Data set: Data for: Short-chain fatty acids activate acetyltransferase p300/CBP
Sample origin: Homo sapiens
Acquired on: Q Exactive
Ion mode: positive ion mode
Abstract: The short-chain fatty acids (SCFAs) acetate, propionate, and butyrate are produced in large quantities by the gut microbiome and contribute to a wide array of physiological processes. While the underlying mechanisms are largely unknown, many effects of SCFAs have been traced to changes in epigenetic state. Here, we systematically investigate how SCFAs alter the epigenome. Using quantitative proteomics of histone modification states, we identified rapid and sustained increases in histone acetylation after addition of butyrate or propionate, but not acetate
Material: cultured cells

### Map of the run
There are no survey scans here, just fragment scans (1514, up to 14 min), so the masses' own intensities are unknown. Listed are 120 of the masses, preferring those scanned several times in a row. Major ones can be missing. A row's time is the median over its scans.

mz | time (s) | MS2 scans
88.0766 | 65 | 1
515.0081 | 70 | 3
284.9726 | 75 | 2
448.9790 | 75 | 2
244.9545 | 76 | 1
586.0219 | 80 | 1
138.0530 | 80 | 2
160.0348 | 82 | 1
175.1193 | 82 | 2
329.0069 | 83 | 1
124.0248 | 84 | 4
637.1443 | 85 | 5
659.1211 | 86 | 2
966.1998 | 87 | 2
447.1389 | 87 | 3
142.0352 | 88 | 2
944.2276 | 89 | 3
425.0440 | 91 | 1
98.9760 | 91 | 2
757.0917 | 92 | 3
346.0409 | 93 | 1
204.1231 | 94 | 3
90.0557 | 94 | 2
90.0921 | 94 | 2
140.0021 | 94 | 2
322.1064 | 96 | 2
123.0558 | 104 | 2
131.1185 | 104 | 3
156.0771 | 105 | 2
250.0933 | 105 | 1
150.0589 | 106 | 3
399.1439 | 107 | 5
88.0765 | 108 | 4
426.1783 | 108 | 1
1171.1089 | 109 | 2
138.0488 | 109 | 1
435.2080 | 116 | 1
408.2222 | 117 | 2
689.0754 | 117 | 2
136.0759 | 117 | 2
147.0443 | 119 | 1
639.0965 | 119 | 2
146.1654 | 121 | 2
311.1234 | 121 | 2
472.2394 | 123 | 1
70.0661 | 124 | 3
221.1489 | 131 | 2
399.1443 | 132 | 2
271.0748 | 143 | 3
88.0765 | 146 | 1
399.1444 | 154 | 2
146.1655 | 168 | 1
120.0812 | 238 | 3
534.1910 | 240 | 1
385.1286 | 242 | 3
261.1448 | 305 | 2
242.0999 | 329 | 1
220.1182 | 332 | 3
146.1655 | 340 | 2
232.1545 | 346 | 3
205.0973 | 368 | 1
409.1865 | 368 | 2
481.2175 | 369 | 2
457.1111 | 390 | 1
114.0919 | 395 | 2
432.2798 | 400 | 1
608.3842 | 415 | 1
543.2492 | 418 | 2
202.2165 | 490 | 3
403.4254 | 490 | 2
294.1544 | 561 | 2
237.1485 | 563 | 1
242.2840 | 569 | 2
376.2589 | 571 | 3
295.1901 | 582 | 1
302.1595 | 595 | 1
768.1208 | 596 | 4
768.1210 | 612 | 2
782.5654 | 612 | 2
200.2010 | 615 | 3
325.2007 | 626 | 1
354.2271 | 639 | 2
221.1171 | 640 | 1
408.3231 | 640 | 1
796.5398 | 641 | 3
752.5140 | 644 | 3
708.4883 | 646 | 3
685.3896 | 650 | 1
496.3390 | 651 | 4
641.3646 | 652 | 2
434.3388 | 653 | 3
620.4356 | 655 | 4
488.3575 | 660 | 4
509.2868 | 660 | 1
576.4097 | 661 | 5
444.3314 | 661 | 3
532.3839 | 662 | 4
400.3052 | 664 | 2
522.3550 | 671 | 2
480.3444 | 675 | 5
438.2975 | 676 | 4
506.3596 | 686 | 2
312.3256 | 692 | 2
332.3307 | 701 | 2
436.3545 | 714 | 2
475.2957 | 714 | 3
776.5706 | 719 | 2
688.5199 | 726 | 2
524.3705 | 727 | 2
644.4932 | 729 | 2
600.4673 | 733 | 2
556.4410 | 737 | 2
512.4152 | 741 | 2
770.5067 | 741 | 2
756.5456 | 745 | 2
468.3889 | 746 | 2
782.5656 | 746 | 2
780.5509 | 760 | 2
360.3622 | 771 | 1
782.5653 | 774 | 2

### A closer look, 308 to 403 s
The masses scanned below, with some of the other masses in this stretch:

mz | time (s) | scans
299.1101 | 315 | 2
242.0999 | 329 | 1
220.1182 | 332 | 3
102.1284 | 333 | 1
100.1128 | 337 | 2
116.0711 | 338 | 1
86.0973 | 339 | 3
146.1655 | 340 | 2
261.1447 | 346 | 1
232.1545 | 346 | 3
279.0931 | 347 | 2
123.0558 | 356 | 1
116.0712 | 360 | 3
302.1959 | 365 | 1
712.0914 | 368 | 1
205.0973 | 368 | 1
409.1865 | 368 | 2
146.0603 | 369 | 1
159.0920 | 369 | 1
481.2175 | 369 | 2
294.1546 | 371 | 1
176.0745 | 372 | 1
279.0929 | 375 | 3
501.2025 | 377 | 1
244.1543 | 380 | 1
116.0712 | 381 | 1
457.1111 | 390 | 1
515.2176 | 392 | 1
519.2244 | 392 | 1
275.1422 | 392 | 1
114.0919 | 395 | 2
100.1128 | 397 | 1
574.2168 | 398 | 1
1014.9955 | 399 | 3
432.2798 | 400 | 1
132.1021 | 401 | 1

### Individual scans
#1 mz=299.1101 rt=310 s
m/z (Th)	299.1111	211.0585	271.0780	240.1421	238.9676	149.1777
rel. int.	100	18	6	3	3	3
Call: [M+Na]+ of C12H20O7: Triethyl citrate, CCOC(=O)CC(O)(CC(=O)OCC)C(=O)OCC. Class: Carboxylic acids and derivatives.
Fragment ions:
211.0585 = C8H12NaO5+ (C4H8O2 lost)
299.1111 = C12H20NaO7+ precursor
Candidates for C12H20O7 [M+Na]+, with the chance of each:
Triethyl citrate, CCOC(=O)CC(O)(CC(=O)OCC)C(=O)OCC, p=0.94
something else, p=0.06

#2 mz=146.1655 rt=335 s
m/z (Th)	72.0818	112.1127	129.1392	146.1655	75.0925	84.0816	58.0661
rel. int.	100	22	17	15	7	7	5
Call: Neutral formula C7H19N3 ([M+H]+); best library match spermidine, SMILES NCCCCNCCCN. (Organic nitrogen compounds / Organonitrogen compounds).
Fragment ions:
58.0661 = C3H8N+ (C4H12N2 lost)
72.0818 = C4H10N+ (C3H10N2 lost)
75.0925 = C3H11N2+ (C4H9N lost)
129.1392 = C7H17N2+ (NH3 lost)
146.1655 = C7H20N3+ precursor

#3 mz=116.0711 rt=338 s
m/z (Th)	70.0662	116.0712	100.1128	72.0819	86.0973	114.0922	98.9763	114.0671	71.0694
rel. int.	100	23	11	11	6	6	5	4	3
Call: Tentatively Proline, O=C(O)C1CCCN1 or a related isomer (C5H9NO2, [M+H]+). Class: Carboxylic acids and derivatives.
Fragment ions:
70.0662 = C4H8N+ (CH2O2 lost)
72.0819 = C4H10N+ (CO2 lost)
Candidates for C5H9NO2 [M+H]+, with the chance of each:
Proline, O=C(O)C1CCCN1, p=0.48
something else, p=0.52

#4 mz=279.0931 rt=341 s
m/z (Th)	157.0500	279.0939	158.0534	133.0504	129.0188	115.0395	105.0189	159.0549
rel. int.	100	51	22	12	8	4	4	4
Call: Best ion formula, uncertain: C18H16OP+. Some main peaks are unassigned, so the spectrum may be mixed.

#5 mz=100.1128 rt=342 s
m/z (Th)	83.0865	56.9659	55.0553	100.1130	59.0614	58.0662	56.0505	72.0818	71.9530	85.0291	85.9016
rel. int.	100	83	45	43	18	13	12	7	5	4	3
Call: [M+H]+ of C6H13N, probably Cyclohexylamine, NC1CCCCC1. Class: Organonitrogen compounds.
Fragment ions:
55.0553 = C4H7+ (C2H7N lost)
56.0505 = C3H6N+ (C3H8 lost)
58.0662 = C3H8N+ (C3H6 lost)
72.0818 = C4H10N+ (C2H4 lost)
83.0865 = C6H11+ (NH3 lost)
100.1130 = C6H14N+ precursor
Candidates for C6H13N [M+H]+, with the chance of each:
Cyclohexylamine, NC1CCCCC1, p=0.81
something else, p=0.19

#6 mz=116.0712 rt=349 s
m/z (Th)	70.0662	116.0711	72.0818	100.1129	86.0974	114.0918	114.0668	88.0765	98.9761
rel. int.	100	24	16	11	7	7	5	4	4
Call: Tentatively Proline, O=C(O)C1CCCN1 or a related isomer (C5H9NO2, [M+H]+). Class: Carboxylic acids and derivatives.
Fragment ions:
70.0662 = C4H8N+ (CH2O2 lost)
72.0818 = C4H10N+ (CO2 lost)
88.0765 = C4H10NO+ (CO lost)
Candidates for C5H9NO2 [M+H]+, with the chance of each:
Proline, O=C(O)C1CCCN1, p=0.48
something else, p=0.52

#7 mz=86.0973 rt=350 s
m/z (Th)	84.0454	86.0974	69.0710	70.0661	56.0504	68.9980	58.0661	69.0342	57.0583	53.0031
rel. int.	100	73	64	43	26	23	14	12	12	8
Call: Losses from the precursor: NH3 to 69.0710, C2H4 to 58.0661. By mass alone: 70.0661 C4H8N+, 69.0710 C5H9+, 58.0661 C3H8N+, 56.0504 C3H6N+. Often a marker: 70.0661 (proline immonium); isomers are possible.

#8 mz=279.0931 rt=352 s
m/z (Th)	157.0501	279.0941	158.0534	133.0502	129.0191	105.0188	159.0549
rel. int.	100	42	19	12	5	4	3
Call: Best ion formula, uncertain: C18H16OP+. Some main peaks are unassigned, so the spectrum may be mixed.

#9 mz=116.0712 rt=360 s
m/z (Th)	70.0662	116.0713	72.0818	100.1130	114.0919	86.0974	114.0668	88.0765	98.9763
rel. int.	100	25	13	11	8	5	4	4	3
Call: Tentatively Proline, O=C(O)C1CCCN1 or a related isomer (C5H9NO2, [M+H]+). Class: Carboxylic acids and derivatives.
Fragment ions:
70.0662 = C4H8N+ (CH2O2 lost)
72.0818 = C4H10N+ (CO2 lost)
Candidates for C5H9NO2 [M+H]+, with the chance of each:
Proline, O=C(O)C1CCCN1, p=0.48
something else, p=0.52

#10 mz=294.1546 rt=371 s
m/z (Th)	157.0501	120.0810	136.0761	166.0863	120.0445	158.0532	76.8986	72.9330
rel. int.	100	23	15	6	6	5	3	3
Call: Composition C12H24NO7+; not identified further. Class: Carboxylic acids and derivatives.
Fragment ions:
157.0501 = C7H9O4+
166.0863 = C9H12NO2+

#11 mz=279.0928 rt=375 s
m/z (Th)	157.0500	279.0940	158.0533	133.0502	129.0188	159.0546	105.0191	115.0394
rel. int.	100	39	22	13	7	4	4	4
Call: Best ion formula, uncertain: C18H16OP+. Some main peaks are unassigned, so the spectrum may be mixed.

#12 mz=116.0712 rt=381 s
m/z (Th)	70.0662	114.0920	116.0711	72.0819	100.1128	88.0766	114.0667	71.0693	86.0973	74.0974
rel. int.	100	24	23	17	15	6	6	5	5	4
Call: Tentatively Proline, O=C(O)C1CCCN1 or a related isomer (C5H9NO2, [M+H]+). Class: Carboxylic acids and derivatives.
Fragment ions:
70.0662 = C4H8N+ (CH2O2 lost)
72.0819 = C4H10N+ (CO2 lost)
88.0766 = C4H10NO+ (CO lost)
Candidates for C5H9NO2 [M+H]+, with the chance of each:
Proline, O=C(O)C1CCCN1, p=0.48
something else, p=0.52

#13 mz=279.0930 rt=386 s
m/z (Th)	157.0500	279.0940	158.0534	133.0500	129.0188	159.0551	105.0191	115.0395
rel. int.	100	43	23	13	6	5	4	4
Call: Best ion formula, uncertain: C18H16OP+. Some main peaks are unassigned, so the spectrum may be mixed.

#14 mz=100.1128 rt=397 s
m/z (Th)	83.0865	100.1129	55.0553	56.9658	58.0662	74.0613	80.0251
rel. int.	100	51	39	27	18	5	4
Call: [M+H]+ of C6H13N, probably Cyclohexylamine, NC1CCCCC1. Class: Organonitrogen compounds.
Fragment ions:
55.0553 = C4H7+ (C2H7N lost)
58.0662 = C3H8N+ (C3H6 lost)
83.0865 = C6H11+ (NH3 lost)
100.1129 = C6H14N+ precursor
Candidates for C6H13N [M+H]+, with the chance of each:
Cyclohexylamine, NC1CCCCC1, p=0.79
something else, p=0.21

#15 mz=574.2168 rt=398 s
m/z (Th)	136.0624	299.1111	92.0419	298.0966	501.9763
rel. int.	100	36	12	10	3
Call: Best ion formula, uncertain: C27H28N9O6+.
Fragment ions:
136.0624 = C5H6N5+
299.1111 = C10H15N6O5+

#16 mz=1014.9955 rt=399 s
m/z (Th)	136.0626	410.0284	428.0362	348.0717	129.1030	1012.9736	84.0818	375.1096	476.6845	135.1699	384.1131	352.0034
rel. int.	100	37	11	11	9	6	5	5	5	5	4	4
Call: By mass alone: 129.1030 C6H13N2O+, 84.0818 C5H10N+.

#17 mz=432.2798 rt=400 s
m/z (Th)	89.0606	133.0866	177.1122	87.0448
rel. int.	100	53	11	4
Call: [M+NH4]+ of C18H38O10, probably Nonaethylene glycol, OCCOCCOCCOCCOCCOCCOCCOCCOCCO. Class: Organooxygen compounds.
Fragment ions:
89.0606 = C4H9O2+
133.0866 = C6H13O3+
177.1122 = C8H17O4+
Candidates for C18H38O10 [M+NH4]+, with the chance of each:
Nonaethylene glycol, OCCOCCOCCOCCOCCOCCOCCOCCOCCO, p=0.87
something else, p=0.13

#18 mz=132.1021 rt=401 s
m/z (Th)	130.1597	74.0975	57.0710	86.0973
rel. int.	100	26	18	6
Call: Composition C6H14NO2+; not identified further. Some main peaks are unassigned, so the spectrum may be mixed.

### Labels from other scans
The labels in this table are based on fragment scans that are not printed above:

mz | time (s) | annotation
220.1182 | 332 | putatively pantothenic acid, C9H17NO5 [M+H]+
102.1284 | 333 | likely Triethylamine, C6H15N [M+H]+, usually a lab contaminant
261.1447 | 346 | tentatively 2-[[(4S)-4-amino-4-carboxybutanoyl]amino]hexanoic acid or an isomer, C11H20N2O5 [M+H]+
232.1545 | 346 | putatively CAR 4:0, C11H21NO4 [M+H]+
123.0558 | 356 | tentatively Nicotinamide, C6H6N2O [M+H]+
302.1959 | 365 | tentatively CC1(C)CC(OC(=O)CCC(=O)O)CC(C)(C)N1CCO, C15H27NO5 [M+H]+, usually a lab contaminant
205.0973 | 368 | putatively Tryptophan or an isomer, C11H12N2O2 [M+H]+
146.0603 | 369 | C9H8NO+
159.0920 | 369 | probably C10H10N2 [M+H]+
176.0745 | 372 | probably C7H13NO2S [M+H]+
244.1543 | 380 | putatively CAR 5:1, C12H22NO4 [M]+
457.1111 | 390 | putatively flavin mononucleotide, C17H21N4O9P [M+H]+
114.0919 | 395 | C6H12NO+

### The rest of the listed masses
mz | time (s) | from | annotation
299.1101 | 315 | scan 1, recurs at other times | Triethyl citrate, C12H20O7 [M+Na]+, usually a lab contaminant (perhaps background, or a peak's tail)
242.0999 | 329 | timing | probably [M+Na]+ of the molecule that gives 220.1182 (putatively pantothenic acid)
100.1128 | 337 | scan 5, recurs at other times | likely Cyclohexylamine, C6H13N [M+H]+, usually a lab contaminant (perhaps background, or a peak's tail)
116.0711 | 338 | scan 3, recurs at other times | tentatively Proline or an isomer, C5H9NO2 [M+H]+ (perhaps background, or a peak's tail)
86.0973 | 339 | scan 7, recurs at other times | unknown (perhaps background, or a peak's tail)
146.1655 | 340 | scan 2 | putatively spermidine, C7H19N3 [M+H]+
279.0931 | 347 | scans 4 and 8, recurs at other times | tentatively C18H16OP+ (the spectrum may be mixed) (perhaps background, or a peak's tail)
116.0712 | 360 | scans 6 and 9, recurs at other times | tentatively Proline or an isomer, C5H9NO2 [M+H]+ (perhaps background, or a peak's tail)
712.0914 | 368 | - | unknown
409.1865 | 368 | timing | probably [2M+H]+ of the molecule that gives 205.0973 (putatively Tryptophan or an isomer)
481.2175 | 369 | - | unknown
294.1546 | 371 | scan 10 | C12H24NO7+
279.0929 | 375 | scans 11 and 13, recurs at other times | tentatively C18H16OP+ (the spectrum may be mixed) (perhaps background, or a peak's tail)
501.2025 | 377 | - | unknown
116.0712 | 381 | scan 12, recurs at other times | tentatively Proline or an isomer, C5H9NO2 [M+H]+ (perhaps background, or a peak's tail)
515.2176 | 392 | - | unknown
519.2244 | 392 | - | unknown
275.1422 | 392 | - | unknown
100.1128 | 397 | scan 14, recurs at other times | likely Cyclohexylamine, C6H13N [M+H]+, usually a lab contaminant (perhaps background, or a peak's tail)
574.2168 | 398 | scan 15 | tentatively C27H28N9O6+
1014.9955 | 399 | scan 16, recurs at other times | unknown (perhaps background, or a peak's tail)
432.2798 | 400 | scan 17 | likely Nonaethylene glycol, C18H38O10 [M+NH4]+, usually a lab contaminant
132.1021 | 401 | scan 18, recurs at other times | probably C6H14NO2+ (the spectrum may be mixed) (perhaps background, or a peak's tail)

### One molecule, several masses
- At 332 s, 2 masses probably come from one molecule, putatively pantothenic acid (C9H17NO5): 220.1182 [M+H]+ and 242.0999 [M+Na]+.
- At 368 s, 2 masses probably come from one molecule, putatively Tryptophan or an isomer (C11H12N2O2): 205.0973 [M+H]+ and 409.1865 [2M+H]+.